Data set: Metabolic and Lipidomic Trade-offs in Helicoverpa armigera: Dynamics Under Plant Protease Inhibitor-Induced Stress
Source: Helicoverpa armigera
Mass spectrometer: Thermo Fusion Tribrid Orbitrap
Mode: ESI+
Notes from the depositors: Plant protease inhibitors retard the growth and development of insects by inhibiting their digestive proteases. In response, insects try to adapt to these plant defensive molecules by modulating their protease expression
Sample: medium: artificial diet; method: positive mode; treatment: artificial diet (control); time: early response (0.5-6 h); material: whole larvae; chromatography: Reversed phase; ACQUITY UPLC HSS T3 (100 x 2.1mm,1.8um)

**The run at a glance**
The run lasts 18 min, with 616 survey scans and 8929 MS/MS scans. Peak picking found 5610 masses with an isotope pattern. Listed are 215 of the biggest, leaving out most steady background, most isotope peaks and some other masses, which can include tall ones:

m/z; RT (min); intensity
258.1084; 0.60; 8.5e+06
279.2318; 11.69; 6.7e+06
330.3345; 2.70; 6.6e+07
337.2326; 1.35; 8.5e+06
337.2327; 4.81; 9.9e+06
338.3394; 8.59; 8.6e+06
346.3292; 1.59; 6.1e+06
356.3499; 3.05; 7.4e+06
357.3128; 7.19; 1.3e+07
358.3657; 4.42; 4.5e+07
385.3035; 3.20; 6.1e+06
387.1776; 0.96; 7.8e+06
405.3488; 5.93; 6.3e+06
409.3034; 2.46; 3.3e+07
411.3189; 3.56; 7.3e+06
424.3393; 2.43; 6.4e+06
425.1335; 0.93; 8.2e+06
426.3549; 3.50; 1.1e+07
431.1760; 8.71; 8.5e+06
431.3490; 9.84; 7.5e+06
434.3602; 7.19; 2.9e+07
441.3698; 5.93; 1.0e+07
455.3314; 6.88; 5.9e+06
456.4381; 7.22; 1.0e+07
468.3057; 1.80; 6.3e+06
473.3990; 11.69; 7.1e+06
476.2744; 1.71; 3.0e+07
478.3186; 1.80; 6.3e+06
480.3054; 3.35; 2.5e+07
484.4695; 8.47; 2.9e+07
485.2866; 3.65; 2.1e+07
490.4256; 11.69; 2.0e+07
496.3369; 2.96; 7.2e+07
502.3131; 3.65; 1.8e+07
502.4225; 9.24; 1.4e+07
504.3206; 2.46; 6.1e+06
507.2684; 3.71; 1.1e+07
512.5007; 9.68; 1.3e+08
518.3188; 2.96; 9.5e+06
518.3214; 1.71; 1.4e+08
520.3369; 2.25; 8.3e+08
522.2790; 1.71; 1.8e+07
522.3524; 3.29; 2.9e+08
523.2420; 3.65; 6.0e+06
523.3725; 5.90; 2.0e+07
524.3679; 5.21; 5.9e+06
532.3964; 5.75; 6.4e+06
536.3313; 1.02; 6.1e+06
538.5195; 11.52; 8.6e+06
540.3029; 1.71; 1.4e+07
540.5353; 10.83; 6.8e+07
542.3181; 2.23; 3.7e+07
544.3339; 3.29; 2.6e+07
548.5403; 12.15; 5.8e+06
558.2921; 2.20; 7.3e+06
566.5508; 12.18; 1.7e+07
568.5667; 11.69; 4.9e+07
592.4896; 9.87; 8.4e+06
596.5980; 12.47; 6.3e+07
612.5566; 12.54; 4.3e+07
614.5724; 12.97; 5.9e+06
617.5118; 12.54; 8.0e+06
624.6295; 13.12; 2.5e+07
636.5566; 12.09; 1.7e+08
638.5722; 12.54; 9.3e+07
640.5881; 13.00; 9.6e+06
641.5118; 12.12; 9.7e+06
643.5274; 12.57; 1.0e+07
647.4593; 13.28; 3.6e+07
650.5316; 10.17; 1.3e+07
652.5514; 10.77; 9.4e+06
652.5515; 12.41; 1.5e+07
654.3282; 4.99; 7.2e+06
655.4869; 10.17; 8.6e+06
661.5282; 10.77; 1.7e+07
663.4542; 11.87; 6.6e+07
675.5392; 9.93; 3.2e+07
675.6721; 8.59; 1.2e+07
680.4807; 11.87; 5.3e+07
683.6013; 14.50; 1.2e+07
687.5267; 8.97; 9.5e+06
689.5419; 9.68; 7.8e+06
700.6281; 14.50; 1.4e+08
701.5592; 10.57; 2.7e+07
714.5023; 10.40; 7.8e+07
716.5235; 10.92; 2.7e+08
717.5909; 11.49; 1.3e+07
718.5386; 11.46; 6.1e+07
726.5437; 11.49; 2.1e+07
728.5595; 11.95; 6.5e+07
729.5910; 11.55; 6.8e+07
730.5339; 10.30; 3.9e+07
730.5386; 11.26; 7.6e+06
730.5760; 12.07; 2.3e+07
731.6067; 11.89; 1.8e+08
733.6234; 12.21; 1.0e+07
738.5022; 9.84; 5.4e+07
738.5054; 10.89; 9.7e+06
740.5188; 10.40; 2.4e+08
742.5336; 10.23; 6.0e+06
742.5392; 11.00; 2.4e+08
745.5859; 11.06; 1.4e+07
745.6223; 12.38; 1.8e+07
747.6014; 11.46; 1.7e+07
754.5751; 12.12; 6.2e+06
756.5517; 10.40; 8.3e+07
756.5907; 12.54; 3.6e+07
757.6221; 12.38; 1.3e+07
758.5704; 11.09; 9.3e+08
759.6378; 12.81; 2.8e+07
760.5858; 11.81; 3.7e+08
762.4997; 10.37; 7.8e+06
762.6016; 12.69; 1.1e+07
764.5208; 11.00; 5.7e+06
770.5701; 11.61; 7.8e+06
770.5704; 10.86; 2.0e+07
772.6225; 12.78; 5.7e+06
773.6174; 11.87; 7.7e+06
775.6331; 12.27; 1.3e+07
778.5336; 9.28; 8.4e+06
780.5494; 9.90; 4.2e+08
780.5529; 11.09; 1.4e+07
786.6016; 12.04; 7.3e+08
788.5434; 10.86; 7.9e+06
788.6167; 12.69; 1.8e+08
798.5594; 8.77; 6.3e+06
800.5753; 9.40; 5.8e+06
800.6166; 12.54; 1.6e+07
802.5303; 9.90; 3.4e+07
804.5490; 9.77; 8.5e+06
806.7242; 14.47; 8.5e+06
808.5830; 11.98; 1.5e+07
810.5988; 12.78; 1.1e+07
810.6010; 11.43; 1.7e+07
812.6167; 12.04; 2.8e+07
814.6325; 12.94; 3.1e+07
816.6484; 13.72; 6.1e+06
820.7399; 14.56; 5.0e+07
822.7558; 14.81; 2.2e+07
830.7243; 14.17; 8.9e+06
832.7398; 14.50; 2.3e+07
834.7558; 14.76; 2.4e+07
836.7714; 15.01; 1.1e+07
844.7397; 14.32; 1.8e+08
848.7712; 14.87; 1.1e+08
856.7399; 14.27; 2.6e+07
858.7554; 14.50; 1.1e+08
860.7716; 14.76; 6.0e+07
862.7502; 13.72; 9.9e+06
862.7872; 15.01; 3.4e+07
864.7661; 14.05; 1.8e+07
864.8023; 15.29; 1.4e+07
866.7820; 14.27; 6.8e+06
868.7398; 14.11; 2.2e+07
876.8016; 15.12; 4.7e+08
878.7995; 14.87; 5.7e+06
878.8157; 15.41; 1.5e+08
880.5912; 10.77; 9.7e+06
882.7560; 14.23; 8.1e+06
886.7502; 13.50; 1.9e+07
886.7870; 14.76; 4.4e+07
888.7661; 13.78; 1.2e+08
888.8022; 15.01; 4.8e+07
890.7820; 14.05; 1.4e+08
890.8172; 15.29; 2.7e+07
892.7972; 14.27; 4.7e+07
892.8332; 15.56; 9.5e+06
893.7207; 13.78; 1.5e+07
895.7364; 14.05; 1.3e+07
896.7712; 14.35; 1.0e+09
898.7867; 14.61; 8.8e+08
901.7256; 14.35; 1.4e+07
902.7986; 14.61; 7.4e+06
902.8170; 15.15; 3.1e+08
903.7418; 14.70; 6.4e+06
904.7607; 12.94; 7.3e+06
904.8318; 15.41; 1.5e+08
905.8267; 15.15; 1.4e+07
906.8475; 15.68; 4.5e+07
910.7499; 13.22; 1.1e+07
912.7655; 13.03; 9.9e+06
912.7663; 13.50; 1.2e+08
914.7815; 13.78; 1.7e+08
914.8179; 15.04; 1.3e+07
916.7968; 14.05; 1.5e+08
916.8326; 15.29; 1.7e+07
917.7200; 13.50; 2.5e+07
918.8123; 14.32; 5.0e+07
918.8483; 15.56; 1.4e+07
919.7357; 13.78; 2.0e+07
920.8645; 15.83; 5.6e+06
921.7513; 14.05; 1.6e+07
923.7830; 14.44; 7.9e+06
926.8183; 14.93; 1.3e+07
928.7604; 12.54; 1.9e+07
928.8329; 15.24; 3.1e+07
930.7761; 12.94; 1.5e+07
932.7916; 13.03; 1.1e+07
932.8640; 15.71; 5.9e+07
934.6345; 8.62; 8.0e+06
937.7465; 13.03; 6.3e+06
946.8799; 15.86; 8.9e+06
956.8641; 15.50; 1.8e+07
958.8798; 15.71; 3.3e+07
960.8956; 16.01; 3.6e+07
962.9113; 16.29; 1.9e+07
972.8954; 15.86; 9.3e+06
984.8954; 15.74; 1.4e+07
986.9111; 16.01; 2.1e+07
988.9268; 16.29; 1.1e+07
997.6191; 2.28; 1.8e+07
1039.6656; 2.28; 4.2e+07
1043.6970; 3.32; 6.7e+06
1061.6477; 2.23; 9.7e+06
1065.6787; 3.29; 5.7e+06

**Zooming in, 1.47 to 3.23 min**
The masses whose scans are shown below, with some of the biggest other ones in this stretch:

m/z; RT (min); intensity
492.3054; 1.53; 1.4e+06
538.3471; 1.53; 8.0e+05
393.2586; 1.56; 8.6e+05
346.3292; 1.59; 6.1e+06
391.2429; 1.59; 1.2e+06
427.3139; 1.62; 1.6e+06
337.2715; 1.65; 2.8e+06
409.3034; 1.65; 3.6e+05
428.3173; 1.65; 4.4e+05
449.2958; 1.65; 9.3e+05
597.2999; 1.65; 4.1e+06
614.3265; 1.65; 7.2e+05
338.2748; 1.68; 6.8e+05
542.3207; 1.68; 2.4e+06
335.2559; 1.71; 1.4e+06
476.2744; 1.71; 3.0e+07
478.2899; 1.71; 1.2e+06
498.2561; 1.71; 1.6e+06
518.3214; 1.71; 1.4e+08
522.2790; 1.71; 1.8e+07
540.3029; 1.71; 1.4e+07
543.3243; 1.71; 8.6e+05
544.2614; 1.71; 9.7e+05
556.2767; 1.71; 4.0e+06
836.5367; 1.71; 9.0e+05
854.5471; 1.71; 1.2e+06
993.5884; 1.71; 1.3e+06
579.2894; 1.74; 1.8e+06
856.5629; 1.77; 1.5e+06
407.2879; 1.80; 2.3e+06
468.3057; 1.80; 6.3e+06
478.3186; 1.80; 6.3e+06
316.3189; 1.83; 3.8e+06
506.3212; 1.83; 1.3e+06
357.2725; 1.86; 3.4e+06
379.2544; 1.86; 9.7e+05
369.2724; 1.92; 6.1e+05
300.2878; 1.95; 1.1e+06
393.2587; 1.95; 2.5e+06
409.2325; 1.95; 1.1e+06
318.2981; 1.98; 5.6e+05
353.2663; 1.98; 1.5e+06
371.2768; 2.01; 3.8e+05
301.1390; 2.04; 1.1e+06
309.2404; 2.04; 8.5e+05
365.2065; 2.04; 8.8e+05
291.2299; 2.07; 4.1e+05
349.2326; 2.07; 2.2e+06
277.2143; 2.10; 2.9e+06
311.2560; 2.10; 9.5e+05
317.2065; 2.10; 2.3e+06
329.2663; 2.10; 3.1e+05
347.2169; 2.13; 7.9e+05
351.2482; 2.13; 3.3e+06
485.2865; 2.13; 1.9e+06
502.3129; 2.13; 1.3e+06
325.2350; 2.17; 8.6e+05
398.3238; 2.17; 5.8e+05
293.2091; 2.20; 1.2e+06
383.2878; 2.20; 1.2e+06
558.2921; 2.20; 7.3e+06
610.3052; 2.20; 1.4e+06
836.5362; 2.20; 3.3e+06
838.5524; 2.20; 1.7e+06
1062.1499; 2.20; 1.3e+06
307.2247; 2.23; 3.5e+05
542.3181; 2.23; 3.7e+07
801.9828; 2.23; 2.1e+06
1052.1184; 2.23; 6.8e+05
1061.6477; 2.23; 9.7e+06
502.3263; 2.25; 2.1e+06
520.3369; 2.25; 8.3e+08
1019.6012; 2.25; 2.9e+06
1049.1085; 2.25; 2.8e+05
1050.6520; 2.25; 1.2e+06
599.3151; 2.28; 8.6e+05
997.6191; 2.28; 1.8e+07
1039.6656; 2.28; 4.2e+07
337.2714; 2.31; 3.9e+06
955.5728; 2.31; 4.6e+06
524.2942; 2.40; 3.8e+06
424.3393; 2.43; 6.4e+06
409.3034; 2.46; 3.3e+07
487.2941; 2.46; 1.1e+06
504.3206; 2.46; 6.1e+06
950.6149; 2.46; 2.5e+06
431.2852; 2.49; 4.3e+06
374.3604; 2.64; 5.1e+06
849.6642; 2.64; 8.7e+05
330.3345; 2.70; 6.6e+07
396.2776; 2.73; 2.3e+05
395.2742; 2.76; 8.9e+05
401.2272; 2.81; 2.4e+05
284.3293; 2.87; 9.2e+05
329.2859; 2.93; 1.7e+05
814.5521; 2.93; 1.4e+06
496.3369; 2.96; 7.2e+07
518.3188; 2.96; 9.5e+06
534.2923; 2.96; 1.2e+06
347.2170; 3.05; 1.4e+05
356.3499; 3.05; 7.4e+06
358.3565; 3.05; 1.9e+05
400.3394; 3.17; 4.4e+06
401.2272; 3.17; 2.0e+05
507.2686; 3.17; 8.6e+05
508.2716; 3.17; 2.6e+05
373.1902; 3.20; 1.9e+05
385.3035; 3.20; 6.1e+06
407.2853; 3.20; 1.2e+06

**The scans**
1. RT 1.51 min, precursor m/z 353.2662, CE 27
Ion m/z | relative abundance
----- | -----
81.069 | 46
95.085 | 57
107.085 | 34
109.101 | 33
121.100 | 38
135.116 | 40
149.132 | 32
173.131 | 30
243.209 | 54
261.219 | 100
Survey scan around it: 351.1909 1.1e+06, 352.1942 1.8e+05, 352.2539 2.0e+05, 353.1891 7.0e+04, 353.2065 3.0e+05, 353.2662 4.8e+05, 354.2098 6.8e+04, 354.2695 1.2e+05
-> A weak lead: MG 18:3, C21H36O4, [M+H]+.
Fragment ions: 81.069: C6H9+ | 95.085: C7H11+ | 107.085: C8H11+ | 109.101: C8H13+ | 121.100: C9H13+ | 135.116: C10H15+ | 149.132: C11H17+ | 173.131: C13H17+ | 243.209: C18H27+ | 261.219: C18H29O+ loss of C3H8O3

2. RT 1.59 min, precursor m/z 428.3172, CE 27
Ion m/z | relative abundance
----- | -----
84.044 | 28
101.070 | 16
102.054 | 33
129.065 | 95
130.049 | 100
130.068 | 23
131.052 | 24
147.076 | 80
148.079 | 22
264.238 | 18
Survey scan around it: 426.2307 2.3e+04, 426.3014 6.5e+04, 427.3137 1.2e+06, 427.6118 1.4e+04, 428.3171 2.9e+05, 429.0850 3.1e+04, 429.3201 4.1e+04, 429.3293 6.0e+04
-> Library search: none. Formula: undetermined. Fragments with one fitting formula: 130.049 C5H8NO3+, 102.054 C4H8NO2+, 101.070 C4H9N2O+, 84.044 C4H6NO+.

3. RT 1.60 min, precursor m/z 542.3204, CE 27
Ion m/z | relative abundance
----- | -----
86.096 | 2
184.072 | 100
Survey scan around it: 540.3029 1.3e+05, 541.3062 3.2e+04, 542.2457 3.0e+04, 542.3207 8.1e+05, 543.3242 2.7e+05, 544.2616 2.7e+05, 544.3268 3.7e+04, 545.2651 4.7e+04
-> Likely formula C28H48NO7P ([M+H]+, ion C28H49NO7P+). A better scan would help confirm this.
Fragment ions: 184.072: C5H15NO4P+

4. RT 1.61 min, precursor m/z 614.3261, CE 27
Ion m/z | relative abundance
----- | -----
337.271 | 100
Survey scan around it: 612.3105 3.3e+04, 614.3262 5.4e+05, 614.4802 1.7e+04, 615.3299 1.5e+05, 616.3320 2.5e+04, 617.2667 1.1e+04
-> Probably LPI 18:2, C27H49O12P, as [M+NH4]+. Another ion of the same compound would help confirm this.
Fragment ions: 337.271: C21H37O3+

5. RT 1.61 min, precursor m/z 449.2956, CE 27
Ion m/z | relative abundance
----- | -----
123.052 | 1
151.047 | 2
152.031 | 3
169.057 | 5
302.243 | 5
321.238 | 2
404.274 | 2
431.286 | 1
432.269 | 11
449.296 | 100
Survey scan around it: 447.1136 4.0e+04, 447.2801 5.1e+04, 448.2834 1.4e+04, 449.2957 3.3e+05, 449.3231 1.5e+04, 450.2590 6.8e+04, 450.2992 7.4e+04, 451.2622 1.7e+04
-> Likely formula C23H42N2O5 ([M+Na]+, ion C23H42N2NaO5+).
Fragment ions: 123.052: C4H8N2NaO+ | 151.047: C5H8N2NaO2+ | 152.031: C5H7NNaO3+ | 169.057: C5H10N2NaO3+ | 302.243: C18H33NNaO+ | 404.274: C22H39NNaO4+ loss of CH3NO | 431.286: C23H40N2NaO4+ loss of H2O | 432.269: C23H39NNaO5+ loss of NH3 | 449.296: C23H42N2NaO5+ precursor
Ranked candidates for C23H42N2O5 [M+Na]+: CCCCCCCCCC(=O)CCCCCCCC(=O)NC(CCC(N)=O)C(=O)O (in silico): 0.04 | CCCCCCCC(=O)CCCCCCCCCC(=O)NC(CCC(N)=O)C(=O)O (in silico): 0.03 | CCCCCCCCC(=O)CCCCCCCCC(=O)NC(CCC(N)=O)C(=O)O (in silico): 0.03 | not listed: 0.90

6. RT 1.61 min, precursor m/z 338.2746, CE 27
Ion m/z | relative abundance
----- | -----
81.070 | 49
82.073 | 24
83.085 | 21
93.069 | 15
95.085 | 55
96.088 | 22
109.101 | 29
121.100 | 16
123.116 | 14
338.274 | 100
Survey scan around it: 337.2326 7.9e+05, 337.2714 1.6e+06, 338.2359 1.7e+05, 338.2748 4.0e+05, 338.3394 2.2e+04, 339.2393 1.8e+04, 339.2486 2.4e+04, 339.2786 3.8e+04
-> A weak lead: MG 18:2, C21H38O4, [M+H-H2O]+. What was isolated is the M+1 isotope of that ion.

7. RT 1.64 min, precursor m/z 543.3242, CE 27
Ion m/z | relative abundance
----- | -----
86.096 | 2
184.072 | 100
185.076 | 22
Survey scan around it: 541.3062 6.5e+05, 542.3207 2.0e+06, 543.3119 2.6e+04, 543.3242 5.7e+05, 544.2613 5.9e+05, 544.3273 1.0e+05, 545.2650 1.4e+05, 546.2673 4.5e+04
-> A weak lead: LPC 20:5 or its isomer PC O-20:5, C28H48NO7P, [M+H]+. What was isolated is the M+1 isotope of that ion.

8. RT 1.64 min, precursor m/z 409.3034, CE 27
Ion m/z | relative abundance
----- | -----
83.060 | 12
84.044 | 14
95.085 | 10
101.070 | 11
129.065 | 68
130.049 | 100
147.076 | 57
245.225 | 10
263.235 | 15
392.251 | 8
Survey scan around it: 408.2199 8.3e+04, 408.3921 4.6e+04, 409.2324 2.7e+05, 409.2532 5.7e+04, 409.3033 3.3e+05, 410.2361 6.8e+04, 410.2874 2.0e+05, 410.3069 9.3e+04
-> Likely formula C23H40N2O4 ([M+H]+, ion C23H41N2O4+). The spectrum may be mixed.
Fragment ions: 83.060: C4H7N2+ | 84.044: C4H6NO+ | 95.085: C7H11+ | 101.070: C4H9N2O+ | 129.065: C5H9N2O2+ | 130.049: C5H8NO3+ | 147.076: C5H11N2O3+ | 245.225: C18H29+ | 263.235: C18H31O+

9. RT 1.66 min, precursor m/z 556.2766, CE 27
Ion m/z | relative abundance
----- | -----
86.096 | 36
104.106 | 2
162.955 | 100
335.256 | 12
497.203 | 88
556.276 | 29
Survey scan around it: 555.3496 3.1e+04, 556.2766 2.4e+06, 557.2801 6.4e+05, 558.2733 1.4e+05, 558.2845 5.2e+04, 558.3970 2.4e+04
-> Probably LPC 18:3, C26H48NO7P, as [M+K]+. Another ion of the same compound would help confirm this.
Fragment ions: 86.096: C5H12N+ | 162.955: C2H5KO4P+ | 335.256: C21H35O3+ | 497.203: C23H39KO7P+ loss of C3H9N | 556.276: C26H48KNO7P+ precursor

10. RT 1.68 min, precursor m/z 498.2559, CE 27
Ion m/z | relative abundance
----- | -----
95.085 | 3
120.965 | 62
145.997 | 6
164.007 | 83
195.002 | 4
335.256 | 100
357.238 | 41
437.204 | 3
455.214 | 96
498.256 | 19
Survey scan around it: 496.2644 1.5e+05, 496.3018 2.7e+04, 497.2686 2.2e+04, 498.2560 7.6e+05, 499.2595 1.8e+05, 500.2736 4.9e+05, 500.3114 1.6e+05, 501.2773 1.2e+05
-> Likely formula C23H42NO7P ([M+Na]+, ion C23H42NNaO7P+).
Fragment ions: 145.997: C2H6NNaO3P+ | 164.007: C2H8NNaO4P+ | 357.238: C21H34NaO3+ | 455.214: C21H37NaO7P+ loss of C2H5N | 498.256: C23H42NNaO7P+ precursor

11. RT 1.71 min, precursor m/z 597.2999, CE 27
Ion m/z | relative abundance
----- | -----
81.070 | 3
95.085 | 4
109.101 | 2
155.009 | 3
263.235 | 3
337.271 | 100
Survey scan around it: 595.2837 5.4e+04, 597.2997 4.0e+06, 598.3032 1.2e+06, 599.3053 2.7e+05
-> Comes out with scan 4, and the two masses fit one molecule, C27H49O12P, as [M+NH4]+ there and [M+H]+ here. Probably LPI 18:2, C27H49O12P, as [M+H]+.
Fragment ions: 337.271: C21H37O3+

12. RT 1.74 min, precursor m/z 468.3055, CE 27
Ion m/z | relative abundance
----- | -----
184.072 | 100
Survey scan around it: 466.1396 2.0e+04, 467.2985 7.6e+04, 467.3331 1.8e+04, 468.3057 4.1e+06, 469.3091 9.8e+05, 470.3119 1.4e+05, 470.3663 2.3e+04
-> Composition C22H47NO7P+; not identified further.
Fragment ions: 184.072: C5H15NO4P+

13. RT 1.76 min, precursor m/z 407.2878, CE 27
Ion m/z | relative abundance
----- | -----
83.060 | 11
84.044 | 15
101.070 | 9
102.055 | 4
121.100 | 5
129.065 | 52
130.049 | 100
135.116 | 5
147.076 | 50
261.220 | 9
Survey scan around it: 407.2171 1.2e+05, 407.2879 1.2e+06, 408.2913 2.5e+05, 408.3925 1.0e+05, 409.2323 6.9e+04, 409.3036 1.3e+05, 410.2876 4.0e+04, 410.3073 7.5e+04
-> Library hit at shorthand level: FA 18:3 amide of glutamine | C23H38N2O4 | [M+H]+.
Fragment ions: 83.060: C4H7N2+ | 84.044: C4H6NO+ | 101.070: C4H9N2O+ | 102.055: C4H8NO2+ | 121.100: C9H13+ | 129.065: C5H9N2O2+ | 130.049: C5H8NO3+ | 135.116: C10H15+ | 147.076: C5H11N2O3+ | 261.220: C18H29O+

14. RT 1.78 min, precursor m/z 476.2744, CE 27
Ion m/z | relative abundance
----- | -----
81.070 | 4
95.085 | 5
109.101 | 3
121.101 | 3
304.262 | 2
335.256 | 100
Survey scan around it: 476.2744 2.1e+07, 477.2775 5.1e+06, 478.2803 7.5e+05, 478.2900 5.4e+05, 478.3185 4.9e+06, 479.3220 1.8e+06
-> Appears at about the same time as scan 10, and the two masses fit one molecule, C23H42NO7P, as [M+Na]+ there and [M+H]+ here. LPE 18:3, C23H42NO7P, [M+H]+; lysophosphatidylethanolamine by its class-specific fragments.
Fragment ions: 95.085: C7H11+ | 335.256: C21H35O3+

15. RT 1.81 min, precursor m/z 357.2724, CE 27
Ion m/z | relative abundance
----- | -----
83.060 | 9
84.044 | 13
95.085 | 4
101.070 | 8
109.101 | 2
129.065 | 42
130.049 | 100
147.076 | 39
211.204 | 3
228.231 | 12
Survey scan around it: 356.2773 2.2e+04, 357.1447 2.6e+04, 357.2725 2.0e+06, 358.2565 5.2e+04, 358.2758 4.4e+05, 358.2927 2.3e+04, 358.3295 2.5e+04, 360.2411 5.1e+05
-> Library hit: Gln-C14:0; C19H36N2O4; [M+H]+; CCCCCCCCCCCCCC(=O)NC(CCC(N)=O)C(=O)O. Chain isomers are possible.
Fragment ions: 83.060: C4H7N2+ | 84.044: C4H6NO+ | 95.085: C7H11+ | 101.070: C4H9N2O+ | 109.101: C8H13+ | 129.065: C5H9N2O2+ | 130.049: C5H8NO3+ | 147.076: C5H11N2O3+ | 211.204: C14H27O+ | 228.231: C14H30NO+

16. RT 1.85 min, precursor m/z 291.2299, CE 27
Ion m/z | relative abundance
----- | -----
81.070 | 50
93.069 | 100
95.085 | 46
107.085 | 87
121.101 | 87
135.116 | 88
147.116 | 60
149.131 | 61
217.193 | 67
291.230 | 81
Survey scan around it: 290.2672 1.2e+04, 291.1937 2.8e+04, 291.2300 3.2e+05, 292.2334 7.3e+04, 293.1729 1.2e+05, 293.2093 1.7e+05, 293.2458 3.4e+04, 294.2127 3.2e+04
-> Composition C19H31O2+; not identified further. Class: Fatty Acyls.
Fragment ions: 81.070: C6H9+ | 93.069: C7H9+ | 95.085: C7H11+ | 107.085: C8H11+ | 121.101: C9H13+ | 135.116: C10H15+ | 147.116: C11H15+ | 149.131: C11H17+ | 217.193: C16H25+ loss of C3H6O2 | 291.230: C19H31O2+ precursor

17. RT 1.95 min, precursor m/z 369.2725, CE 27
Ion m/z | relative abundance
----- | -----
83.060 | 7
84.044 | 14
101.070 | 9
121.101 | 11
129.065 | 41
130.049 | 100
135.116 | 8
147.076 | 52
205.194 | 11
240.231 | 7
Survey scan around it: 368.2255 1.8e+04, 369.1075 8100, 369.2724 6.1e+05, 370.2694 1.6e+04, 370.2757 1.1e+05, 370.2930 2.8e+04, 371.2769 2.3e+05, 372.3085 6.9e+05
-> Likely formula C20H36N2O4 ([M+H]+, ion C20H37N2O4+).
Fragment ions: 83.060: C4H7N2+ | 84.044: C4H6NO+ | 101.070: C4H9N2O+ | 121.101: C9H13+ | 129.065: C5H9N2O2+ | 130.049: C5H8NO3+ | 135.116: C10H15+ | 147.076: C5H11N2O3+ | 205.194: C15H25+ | 240.231: C15H30NO+

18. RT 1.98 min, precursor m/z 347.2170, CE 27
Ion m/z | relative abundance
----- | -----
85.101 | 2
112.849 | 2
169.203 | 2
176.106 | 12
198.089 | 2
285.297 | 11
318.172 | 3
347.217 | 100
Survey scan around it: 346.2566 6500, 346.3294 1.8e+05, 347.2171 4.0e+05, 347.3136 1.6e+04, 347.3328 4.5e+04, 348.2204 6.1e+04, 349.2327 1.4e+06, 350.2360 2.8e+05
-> Composition C19H32NaO4+; not identified further. Another ion of the same compound would help confirm this.

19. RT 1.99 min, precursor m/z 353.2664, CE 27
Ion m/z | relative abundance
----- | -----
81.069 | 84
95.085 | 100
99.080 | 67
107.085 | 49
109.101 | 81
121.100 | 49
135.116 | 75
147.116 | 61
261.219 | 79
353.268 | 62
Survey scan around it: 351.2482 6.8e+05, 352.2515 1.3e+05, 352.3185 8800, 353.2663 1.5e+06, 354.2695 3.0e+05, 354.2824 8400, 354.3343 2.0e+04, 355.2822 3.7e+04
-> Tentative composition C21H37O4+.
Fragment ions: 81.069: C6H9+ | 95.085: C7H11+ | 99.080: C6H11O+ | 107.085: C8H11+ | 109.101: C8H13+ | 121.100: C9H13+ | 135.116: C10H15+ | 147.116: C11H15+ | 261.219: C18H29O+ loss of C3H8O3 | 353.268: C21H37O4+ precursor

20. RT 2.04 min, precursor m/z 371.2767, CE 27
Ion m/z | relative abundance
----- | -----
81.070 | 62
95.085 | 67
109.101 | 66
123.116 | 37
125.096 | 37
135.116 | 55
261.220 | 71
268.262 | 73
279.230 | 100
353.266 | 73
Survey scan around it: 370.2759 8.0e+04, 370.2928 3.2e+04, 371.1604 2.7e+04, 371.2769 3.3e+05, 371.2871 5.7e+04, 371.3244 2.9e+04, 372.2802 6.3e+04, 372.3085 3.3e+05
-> Composition C21H39O5+; not identified further. Another ion of the same compound would help confirm this.
Fragment ions: 81.070: C6H9+ | 95.085: C7H11+ | 109.101: C8H13+ | 123.116: C9H15+ | 125.096: C8H13O+ | 135.116: C10H15+ | 261.220: C18H29O+ | 279.230: C18H31O2+ loss of C3H8O3 | 353.266: C21H37O4+ loss of H2O

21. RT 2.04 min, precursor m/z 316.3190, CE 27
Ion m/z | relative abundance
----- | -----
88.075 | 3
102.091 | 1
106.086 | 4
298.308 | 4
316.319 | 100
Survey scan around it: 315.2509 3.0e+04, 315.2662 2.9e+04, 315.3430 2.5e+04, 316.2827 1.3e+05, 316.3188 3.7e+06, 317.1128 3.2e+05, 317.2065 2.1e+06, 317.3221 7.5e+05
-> Composition C19H42NO2+; not identified further.
Fragment ions: 298.308: C19H40NO+ loss of H2O | 316.319: C19H42NO2+ precursor

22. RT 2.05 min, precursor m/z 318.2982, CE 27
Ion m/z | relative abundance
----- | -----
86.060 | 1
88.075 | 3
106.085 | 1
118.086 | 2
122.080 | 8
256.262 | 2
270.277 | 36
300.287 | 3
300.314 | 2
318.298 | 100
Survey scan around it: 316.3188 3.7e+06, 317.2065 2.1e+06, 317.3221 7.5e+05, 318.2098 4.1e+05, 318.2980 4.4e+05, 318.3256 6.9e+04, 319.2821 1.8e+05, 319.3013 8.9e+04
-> Composition C18H40NO3+; not identified further.
Fragment ions: 88.075: C4H10NO+ | 118.086: C5H12NO2+ | 122.080: C4H12NO3+ | 256.262: C16H34NO+ loss of C2H6O2 | 270.277: C17H36NO+ loss of CH4O2 | 300.287: C18H38NO2+ loss of H2O | 318.298: C18H40NO3+ precursor
Ranked candidates for C18H39NO3 [M+H]+: N,N-bis(2-hydroxyethyl)tetradecan-1-amine oxide, CCCCCCCCCCCCCC[N+]([O-])(CCO)CCO: 0.27 | not listed: 0.73

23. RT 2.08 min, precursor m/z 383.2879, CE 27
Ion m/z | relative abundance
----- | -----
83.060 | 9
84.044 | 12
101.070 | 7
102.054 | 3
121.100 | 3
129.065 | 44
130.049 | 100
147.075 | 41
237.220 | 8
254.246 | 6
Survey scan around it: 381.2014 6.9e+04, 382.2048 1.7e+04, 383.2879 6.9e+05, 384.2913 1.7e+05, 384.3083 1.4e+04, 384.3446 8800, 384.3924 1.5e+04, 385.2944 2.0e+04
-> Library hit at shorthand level: FA 16:1 amide of glutamine | C21H38N2O4 | [M+H]+.
Fragment ions: 83.060: C4H7N2+ | 84.044: C4H6NO+ | 101.070: C4H9N2O+ | 102.054: C4H8NO2+ | 121.100: C9H13+ | 129.065: C5H9N2O2+ | 130.049: C5H8NO3+ | 147.075: C5H11N2O3+ | 237.220: C16H29O+ | 254.246: C16H32NO+

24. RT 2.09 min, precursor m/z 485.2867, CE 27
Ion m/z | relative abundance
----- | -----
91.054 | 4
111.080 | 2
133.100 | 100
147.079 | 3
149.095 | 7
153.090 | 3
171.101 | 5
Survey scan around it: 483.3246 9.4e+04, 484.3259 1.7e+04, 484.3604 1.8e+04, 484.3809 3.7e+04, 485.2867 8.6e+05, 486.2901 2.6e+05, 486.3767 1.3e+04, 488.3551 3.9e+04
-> [M+H]+ of C29H40O6; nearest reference CCCc1ccc(C2OC(C(O)CO)C3OC(c4ccc(CCC)cc4)OC(CCC)C3O2)cc1, or a close isomer.
Fragment ions: 91.054: C7H7+ | 111.080: C7H11O+ | 133.100: C10H13+ | 147.079: C10H11O+ | 149.095: C10H13O+ | 153.090: C9H13O2+

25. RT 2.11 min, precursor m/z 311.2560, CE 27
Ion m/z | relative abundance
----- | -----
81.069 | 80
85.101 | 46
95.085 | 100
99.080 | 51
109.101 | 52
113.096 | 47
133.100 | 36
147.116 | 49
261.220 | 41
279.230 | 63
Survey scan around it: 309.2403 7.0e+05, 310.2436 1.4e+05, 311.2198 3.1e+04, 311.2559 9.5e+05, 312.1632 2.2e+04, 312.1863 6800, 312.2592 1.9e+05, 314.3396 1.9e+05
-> Composition C19H35O3+; not identified further.
Fragment ions: 81.069: C6H9+ | 85.101: C6H13+ | 95.085: C7H11+ | 99.080: C6H11O+ | 109.101: C8H13+ | 113.096: C7H13O+ | 133.100: C10H13+ | 147.116: C11H15+ | 261.220: C18H29O+ | 279.230: C18H31O2+ loss of CH4O

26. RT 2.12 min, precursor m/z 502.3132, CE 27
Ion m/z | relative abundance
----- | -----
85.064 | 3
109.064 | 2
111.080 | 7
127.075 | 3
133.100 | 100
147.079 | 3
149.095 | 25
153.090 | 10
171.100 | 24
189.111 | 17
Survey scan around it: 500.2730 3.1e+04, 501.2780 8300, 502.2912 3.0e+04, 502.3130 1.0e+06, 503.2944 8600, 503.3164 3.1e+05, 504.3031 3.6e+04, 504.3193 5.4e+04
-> Appears at about the same time as scan 24, and together they fit one molecule, C29H40O6, as [M+H]+ there and [M+NH4]+ here. [M+NH4]+ of C29H40O6; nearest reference CCCc1ccc(C2OC(C(O)CO)C3OC(c4ccc(CCC)cc4)OC(CCC)C3O2)cc1, or a close isomer.
Fragment ions: 85.064: C5H9O+ | 109.064: C7H9O+ | 133.100: C10H13+ | 147.079: C10H11O+ | 149.095: C10H13O+ | 153.090: C9H13O2+ | 171.100: C9H15O3+ | 189.111: C9H17O4+

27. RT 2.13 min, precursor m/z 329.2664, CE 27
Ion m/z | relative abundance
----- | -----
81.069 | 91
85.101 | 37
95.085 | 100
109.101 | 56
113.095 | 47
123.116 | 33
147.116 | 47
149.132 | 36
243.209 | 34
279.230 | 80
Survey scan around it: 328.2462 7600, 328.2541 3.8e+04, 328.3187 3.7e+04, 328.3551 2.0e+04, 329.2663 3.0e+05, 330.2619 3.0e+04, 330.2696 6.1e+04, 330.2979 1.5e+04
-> A weak lead: FA 18:1;O2 methyl ester, C19H36O4, [M+H]+.
Fragment ions: 81.069: C6H9+ | 85.101: C6H13+ | 95.085: C7H11+ | 109.101: C8H13+ | 113.095: C7H13O+ | 123.116: C9H15+ | 147.116: C11H15+ | 149.132: C11H17+ | 243.209: C18H27+ | 279.230: C18H31O2+

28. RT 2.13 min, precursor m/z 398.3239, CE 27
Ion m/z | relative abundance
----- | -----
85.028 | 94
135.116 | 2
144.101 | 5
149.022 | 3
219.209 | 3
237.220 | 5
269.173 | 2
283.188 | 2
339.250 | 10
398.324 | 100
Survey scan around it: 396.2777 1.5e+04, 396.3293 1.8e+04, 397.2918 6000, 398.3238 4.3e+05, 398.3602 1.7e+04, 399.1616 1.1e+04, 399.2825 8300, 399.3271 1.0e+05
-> Likely formula C23H44NO4 ([M]+, ion C23H44NO4+).
Fragment ions: 85.028: C4H5O2+ | 144.101: C7H14NO2+ | 237.220: C16H29O+ | 339.250: C20H35O4+ loss of C3H9N | 398.324: C23H44NO4+ precursor

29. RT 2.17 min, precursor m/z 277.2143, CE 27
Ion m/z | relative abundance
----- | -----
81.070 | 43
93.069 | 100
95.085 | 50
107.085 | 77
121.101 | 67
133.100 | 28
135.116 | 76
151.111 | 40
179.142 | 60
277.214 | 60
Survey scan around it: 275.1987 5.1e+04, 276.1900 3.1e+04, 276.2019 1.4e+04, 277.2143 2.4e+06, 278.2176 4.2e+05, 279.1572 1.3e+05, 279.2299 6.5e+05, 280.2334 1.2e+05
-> Composition C18H29O2+; not identified further.
Fragment ions: 81.070: C6H9+ | 93.069: C7H9+ | 95.085: C7H11+ | 107.085: C8H11+ | 121.101: C9H13+ | 133.100: C10H13+ | 135.116: C10H15+ | 151.111: C10H15O+ | 179.142: C12H19O+ loss of C6H10O | 277.214: C18H29O2+ precursor

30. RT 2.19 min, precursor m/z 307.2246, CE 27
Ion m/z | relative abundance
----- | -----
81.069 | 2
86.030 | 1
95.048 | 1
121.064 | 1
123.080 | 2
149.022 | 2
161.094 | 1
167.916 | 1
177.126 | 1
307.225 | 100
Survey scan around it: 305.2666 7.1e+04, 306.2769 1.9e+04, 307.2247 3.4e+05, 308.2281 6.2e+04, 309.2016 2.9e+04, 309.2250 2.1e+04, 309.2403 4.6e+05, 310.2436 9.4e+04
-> Tentative composition C19H31O3+. Another ion of the same compound would help confirm this.
Fragment ions: 81.069: C6H9+ | 95.048: C6H7O+ | 121.064: C8H9O+ | 123.080: C8H11O+ | 161.094: C11H13O+ | 177.126: C12H17O+ | 307.225: C19H31O3+ precursor

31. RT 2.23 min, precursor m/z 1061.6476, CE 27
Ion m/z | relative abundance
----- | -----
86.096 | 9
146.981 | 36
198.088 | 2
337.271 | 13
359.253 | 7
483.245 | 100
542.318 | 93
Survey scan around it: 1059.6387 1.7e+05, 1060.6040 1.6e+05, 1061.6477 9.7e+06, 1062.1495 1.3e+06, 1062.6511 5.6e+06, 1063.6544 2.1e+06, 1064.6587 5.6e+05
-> Composition C52H100N2NaO14P2+; not identified further. Class: Glycerophospholipids.
Fragment ions: 86.096: C5H12N+ | 146.981: C2H5NaO4P+

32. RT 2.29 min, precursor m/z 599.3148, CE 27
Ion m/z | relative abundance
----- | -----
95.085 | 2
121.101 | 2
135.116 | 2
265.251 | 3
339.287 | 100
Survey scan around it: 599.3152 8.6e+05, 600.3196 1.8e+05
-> Likely formula C27H51O12P ([M+H]+, ion C27H52O12P+). Class: Glycerophospholipids.
Fragment ions: 339.287: C21H39O3+

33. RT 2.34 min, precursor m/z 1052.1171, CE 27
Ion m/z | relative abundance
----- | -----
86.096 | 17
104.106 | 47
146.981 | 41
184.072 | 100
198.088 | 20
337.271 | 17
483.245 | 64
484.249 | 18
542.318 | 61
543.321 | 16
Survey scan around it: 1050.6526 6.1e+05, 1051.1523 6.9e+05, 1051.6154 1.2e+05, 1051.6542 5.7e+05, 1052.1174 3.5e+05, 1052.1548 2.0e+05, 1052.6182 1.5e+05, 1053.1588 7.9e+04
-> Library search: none. Formula: undetermined. Fragments with one fitting formula: 104.106 C5H14NO+, 86.096 C5H12N+. The spectrum may be mixed.

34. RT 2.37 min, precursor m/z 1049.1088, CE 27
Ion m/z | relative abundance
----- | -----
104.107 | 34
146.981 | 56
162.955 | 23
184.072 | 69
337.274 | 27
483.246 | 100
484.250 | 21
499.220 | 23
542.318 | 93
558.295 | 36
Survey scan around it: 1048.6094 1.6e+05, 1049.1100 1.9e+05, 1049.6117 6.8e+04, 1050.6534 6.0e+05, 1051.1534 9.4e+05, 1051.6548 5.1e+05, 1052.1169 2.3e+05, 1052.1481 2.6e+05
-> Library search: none. Formula: undetermined. Fragments with one fitting formula: 104.107 C5H14NO+. The spectrum may be mixed.

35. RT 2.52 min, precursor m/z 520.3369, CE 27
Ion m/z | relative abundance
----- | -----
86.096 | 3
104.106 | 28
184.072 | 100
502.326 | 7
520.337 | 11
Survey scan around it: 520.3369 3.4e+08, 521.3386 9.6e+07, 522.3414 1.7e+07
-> Level 3: LPC 18:2 | C26H50NO7P | [M+H]+. The chain is known only by its carbons and double bonds.
Fragment ions: 104.106: C5H14NO+ | 184.072: C5H15NO4P+ | 502.326: C26H49NO6P+ loss of H2O | 520.337: C26H51NO7P+ precursor

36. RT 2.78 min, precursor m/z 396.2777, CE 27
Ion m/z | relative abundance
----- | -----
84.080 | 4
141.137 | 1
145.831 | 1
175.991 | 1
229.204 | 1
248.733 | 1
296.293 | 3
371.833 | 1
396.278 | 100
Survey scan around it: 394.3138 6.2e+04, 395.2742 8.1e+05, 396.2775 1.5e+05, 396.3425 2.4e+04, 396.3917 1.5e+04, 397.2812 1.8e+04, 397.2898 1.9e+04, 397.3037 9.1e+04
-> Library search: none. Formula: undetermined. Fragments with one fitting formula: 141.137 C8H17N2+, 84.080 C5H10N+.

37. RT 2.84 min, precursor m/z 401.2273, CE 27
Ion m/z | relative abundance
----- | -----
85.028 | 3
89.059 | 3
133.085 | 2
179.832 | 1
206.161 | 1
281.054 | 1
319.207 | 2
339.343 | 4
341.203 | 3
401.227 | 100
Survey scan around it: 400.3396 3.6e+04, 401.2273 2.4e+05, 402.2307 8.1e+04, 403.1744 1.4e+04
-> Composition C22H34NaO5+; not identified further. Another ion of the same compound would help confirm this.

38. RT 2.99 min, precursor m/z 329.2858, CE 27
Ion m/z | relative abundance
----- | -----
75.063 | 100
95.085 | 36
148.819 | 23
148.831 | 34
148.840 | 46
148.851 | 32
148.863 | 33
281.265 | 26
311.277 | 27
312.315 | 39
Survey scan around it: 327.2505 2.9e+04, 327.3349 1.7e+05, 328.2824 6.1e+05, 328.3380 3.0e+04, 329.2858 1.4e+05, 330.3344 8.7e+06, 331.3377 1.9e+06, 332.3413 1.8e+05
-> Tentative composition C19H38NO3+. What was isolated is the M+1 isotope of that ion.

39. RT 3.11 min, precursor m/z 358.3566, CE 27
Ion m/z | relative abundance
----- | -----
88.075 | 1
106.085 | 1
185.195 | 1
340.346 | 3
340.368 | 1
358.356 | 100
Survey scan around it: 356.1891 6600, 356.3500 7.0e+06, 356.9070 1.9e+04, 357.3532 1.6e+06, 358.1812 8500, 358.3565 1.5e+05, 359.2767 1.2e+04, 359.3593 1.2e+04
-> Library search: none. Formula: undetermined. Precursor loses H2O to 340.346. Fragments with one fitting formula: 106.085 C4H12NO2+, 88.075 C4H10NO+.

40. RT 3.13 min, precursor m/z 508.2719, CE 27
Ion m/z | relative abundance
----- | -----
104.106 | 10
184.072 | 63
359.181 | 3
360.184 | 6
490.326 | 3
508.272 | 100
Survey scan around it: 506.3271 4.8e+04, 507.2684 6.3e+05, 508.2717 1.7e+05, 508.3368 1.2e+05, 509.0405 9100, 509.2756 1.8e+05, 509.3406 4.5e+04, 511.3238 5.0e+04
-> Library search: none. Formula: undetermined. Fragments with one fitting formula: 104.106 C5H14NO+.

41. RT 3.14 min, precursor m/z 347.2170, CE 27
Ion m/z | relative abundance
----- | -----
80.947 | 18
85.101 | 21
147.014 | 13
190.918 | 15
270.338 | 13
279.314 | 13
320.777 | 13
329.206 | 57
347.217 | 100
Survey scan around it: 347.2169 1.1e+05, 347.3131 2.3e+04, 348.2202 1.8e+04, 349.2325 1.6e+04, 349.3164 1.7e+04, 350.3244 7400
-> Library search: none. Formula: undetermined. Precursor loses H2O to 329.206. Fragments with one fitting formula: 85.101 C6H13+.

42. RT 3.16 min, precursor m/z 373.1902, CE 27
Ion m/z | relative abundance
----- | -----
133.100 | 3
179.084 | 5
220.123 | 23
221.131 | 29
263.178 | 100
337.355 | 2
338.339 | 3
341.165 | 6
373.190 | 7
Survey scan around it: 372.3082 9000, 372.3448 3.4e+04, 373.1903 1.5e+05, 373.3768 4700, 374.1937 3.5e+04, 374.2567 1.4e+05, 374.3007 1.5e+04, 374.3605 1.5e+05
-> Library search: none. Formula candidates: C24H25N2O2+ 0.49.

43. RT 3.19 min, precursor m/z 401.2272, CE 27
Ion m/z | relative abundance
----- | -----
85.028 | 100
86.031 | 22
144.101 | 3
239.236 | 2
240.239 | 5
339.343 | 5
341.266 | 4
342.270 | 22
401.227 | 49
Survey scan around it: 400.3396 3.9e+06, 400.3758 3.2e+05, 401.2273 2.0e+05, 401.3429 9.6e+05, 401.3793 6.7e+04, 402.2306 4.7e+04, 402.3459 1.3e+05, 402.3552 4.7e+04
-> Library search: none. Formula candidates: C19H33N2O7+ 0.09. Fragments with one fitting formula: 85.028 C4H5O2+. The spectrum may be mixed.

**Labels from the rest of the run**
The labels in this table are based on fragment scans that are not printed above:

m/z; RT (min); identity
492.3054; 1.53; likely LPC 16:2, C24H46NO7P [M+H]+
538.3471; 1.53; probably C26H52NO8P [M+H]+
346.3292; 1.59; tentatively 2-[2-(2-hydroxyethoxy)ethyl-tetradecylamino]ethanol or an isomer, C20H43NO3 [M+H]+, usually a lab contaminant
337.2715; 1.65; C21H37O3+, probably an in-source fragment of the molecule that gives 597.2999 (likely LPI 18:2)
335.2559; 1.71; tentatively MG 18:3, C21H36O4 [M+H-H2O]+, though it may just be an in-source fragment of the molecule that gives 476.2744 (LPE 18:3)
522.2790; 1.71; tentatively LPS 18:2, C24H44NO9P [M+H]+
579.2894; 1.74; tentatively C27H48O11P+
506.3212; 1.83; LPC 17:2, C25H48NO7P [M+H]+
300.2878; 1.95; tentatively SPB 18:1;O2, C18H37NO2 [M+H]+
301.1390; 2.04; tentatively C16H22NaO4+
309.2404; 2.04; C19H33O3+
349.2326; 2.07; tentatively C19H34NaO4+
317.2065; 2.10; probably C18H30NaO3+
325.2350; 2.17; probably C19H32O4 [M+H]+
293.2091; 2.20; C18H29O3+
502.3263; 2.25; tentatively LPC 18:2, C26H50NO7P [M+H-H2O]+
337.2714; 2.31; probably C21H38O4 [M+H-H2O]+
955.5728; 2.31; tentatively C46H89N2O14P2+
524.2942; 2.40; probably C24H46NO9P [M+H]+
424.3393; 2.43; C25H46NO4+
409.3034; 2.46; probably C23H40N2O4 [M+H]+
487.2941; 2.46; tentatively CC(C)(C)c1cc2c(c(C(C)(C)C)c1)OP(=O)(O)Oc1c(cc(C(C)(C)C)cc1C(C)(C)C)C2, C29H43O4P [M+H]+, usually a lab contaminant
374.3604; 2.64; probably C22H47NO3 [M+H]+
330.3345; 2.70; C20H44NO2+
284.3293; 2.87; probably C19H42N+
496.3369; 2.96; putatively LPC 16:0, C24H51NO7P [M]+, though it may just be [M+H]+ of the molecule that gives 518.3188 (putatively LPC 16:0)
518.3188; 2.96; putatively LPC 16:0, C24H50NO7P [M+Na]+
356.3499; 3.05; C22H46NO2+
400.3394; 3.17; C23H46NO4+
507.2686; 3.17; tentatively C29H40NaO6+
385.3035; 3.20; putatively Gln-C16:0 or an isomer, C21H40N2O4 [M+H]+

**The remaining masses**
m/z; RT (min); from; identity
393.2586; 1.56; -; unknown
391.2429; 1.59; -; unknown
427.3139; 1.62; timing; probably [M+H]+ of the molecule that gives 449.2958 (C23H42N2O5)
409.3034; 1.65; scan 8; probably C23H40N2O4 [M+H]+ (the spectrum may be mixed)
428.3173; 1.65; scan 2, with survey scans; probably an isotope peak of 427.3139
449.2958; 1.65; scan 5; probably C23H42N2O5 [M+Na]+
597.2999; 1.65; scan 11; likely LPI 18:2, C27H49O12P [M+H]+
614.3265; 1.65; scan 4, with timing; probably [M+NH4]+ of the molecule that gives 597.2999 (likely LPI 18:2)
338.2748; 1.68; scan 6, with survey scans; probably an isotope peak of 337.2715
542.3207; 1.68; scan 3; probably C28H48NO7P [M+H]+
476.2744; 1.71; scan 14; LPE 18:3, C23H42NO7P [M+H]+
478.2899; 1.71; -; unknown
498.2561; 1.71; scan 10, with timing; probably [M+Na]+ of the molecule that gives 476.2744 (LPE 18:3)
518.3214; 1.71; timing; probably [M+H]+ of the molecule that gives 556.2767 (likely LPC 18:3)
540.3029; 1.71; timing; probably [M+Na]+ of the molecule that gives 556.2767 (likely LPC 18:3)
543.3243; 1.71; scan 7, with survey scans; probably an isotope peak of 542.3207
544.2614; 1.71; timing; probably [M+Na]+ of the molecule that gives 522.2790 (tentatively LPS 18:2)
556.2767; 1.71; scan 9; likely LPC 18:3, C26H48NO7P [M+K]+
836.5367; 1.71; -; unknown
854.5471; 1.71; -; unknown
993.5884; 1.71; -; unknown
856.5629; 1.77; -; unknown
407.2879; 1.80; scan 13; putatively FA 18:3 amide of glutamine, C23H38N2O4 [M+H]+
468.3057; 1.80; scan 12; C22H47NO7P+
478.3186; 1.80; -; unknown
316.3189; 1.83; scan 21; C19H42NO2+
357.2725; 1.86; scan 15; putatively Gln-C14:0 or an isomer, C19H36N2O4 [M+H]+
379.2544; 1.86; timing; probably [M+Na]+ of the molecule that gives 357.2725 (putatively Gln-C14:0 or an isomer)
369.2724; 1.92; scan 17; probably C20H36N2O4 [M+H]+
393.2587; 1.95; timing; probably [M+Na]+ of the molecule that gives 371.2768 (C21H38O5)
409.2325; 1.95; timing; probably [M+K]+ of the molecule that gives 371.2768 (C21H38O5)
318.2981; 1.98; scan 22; C18H40NO3+
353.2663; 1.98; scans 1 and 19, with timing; tentatively MG 18:3, C21H36O4 [M+H]+, though it may just be [M+H-H2O]+ of the molecule that gives 371.2768 (C21H38O5)
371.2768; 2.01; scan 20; probably C21H39O5+, which with 393.2587 and 409.2325 fits [M+H]+ of C21H38O5
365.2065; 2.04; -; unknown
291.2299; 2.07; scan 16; C19H31O2+
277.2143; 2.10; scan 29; C18H29O2+
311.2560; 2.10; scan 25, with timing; probably [M+H-H2O]+ of the molecule that gives 329.2663 (tentatively FA 18:1;O2 methyl ester)
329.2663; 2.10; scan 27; tentatively FA 18:1;O2 methyl ester, C19H36O4 [M+H]+
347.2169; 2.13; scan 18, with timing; probably [M+Na]+ of the molecule that gives 325.2350 (C19H32O4)
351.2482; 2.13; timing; probably [M+Na]+ of the molecule that gives 329.2663 (tentatively FA 18:1;O2 methyl ester)
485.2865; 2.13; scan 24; tentatively CCCc1ccc(C2OC(C(O)CO)C3OC(c4ccc(CCC)cc4)OC(CCC)C3O2)cc1 or an isomer, C29H40O6 [M+H]+
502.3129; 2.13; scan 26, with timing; probably [M+NH4]+ of the molecule that gives 485.2865 (C29H40O6)
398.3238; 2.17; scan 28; probably C23H44NO4 [M]+
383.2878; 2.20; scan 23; putatively FA 16:1 amide of glutamine, C21H38N2O4 [M+H]+
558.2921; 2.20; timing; probably [M+K]+ of the molecule that gives 520.3369 (LPC 18:2)
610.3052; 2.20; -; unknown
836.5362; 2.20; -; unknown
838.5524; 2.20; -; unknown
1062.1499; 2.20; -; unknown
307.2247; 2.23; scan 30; tentatively C19H31O3+
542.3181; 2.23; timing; probably [M+Na]+ of the molecule that gives 520.3369 (LPC 18:2)
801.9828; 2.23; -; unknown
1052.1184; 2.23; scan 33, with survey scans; probably an isotope peak of 1051.6146
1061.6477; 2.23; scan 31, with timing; probably [2M+Na]+ of the molecule that gives 520.3369 (LPC 18:2)
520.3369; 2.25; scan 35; LPC 18:2, C26H50NO7P [M+H]+
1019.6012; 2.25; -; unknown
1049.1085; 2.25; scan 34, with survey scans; probably an isotope peak of 1048.6090
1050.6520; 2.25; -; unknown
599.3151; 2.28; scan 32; probably C27H51O12P [M+H]+
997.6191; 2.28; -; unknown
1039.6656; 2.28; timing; probably [2M+H]+ of the molecule that gives 520.3369 (LPC 18:2)
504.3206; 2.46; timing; probably [M+NH4]+ of the molecule that gives 487.2941 (C29H43O4P), usually a lab contaminant
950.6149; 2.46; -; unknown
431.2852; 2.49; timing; probably [M+Na]+ of the molecule that gives 409.3034 (C23H40N2O4)
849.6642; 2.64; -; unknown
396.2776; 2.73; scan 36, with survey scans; probably an isotope peak of 395.2742
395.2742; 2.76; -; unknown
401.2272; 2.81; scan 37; probably C22H34NaO5+
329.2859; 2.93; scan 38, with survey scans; probably an isotope peak of 328.2825
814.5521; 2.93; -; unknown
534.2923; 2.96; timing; probably [M+K]+ of the molecule that gives 518.3188 (putatively LPC 16:0)
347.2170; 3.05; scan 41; unknown
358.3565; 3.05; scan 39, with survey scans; probably an isotope peak of 356.3499
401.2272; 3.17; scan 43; unknown
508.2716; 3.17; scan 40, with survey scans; probably an isotope peak of 507.2686
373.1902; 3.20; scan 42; unknown
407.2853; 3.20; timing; probably [M+Na]+ of the molecule that gives 385.3035 (putatively Gln-C16:0 or an isomer)

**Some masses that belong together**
- At 1.65 min, 3 masses probably come from one molecule, likely LPI 18:2 (C27H49O12P): 597.2999 [M+H]+, 614.3265 [M+NH4]+ and 337.2715 fragment.
- At 1.65 min, 2 masses probably come from one molecule, C23H42N2O5: 449.2958 [M+Na]+ and 427.3139 [M+H]+.
- At 1.71 min, 2 masses probably come from one molecule, LPE 18:3 (C23H42NO7P): 476.2744 [M+H]+ and 498.2561 [M+Na]+.
- At 1.71 min, 3 masses probably come from one molecule, likely LPC 18:3 (C26H48NO7P): 556.2767 [M+K]+, 518.3214 [M+H]+ and 540.3029 [M+Na]+.
- At 1.71 min, 2 masses probably come from one molecule, tentatively LPS 18:2 (C24H44NO9P): 522.2790 [M+H]+ and 544.2614 [M+Na]+.
- At 1.86 min, 2 masses probably come from one molecule, putatively Gln-C14:0 or an isomer (C19H36N2O4): 357.2725 [M+H]+ and 379.2544 [M+Na]+.
- At 2.01 min, 3 masses probably come from one molecule, C21H38O5: 371.2768 [M+H]+, 393.2587 [M+Na]+ and 409.2325 [M+K]+.
- At 2.10 min, 3 masses probably come from one molecule, tentatively FA 18:1;O2 methyl ester (C19H36O4): 329.2663 [M+H]+, 351.2482 [M+Na]+ and 311.2560 [M+H-H2O]+.
- At 2.13 min, 2 masses probably come from one molecule, tentatively CCCc1ccc(C2OC(C(O)CO)C3OC(c4ccc(CCC)cc4)OC(CCC)C3O2)cc1 or an isomer (C29H40O6): 485.2865 [M+H]+ and 502.3129 [M+NH4]+.
- At 2.17 min, 2 masses probably come from one molecule, C19H32O4: 325.2350 [M+H]+ and 347.2169 [M+Na]+.
- At 2.25 min, 5 masses probably come from one molecule, LPC 18:2 (C26H50NO7P): 520.3369 [M+H]+, 542.3181 [M+Na]+, 558.2921 [M+K]+, 1039.6656 [2M+H]+ and 1061.6477 [2M+Na]+.
- At 2.46 min, 2 masses probably come from one molecule, tentatively CC(C)(C)c1cc2c(c(C(C)(C)C)c1)OP(=O)(O)Oc1c(cc(C(C)(C)C)cc1C(C)(C)C)C2 (C29H43O4P), usually a lab contaminant: 487.2941 [M+H]+ and 504.3206 [M+NH4]+.
- At 2.46 min, 2 masses probably come from one molecule, C23H40N2O4: 409.3034 [M+H]+ and 431.2852 [M+Na]+.
- At 2.96 min, 2 masses probably come from one molecule, putatively LPC 16:0 (C24H50NO7P): 518.3188 [M+Na]+ and 534.2923 [M+K]+.
- At 3.20 min, 2 masses probably come from one molecule, putatively Gln-C16:0 or an isomer (C21H40N2O4): 385.3035 [M+H]+ and 407.2853 [M+Na]+.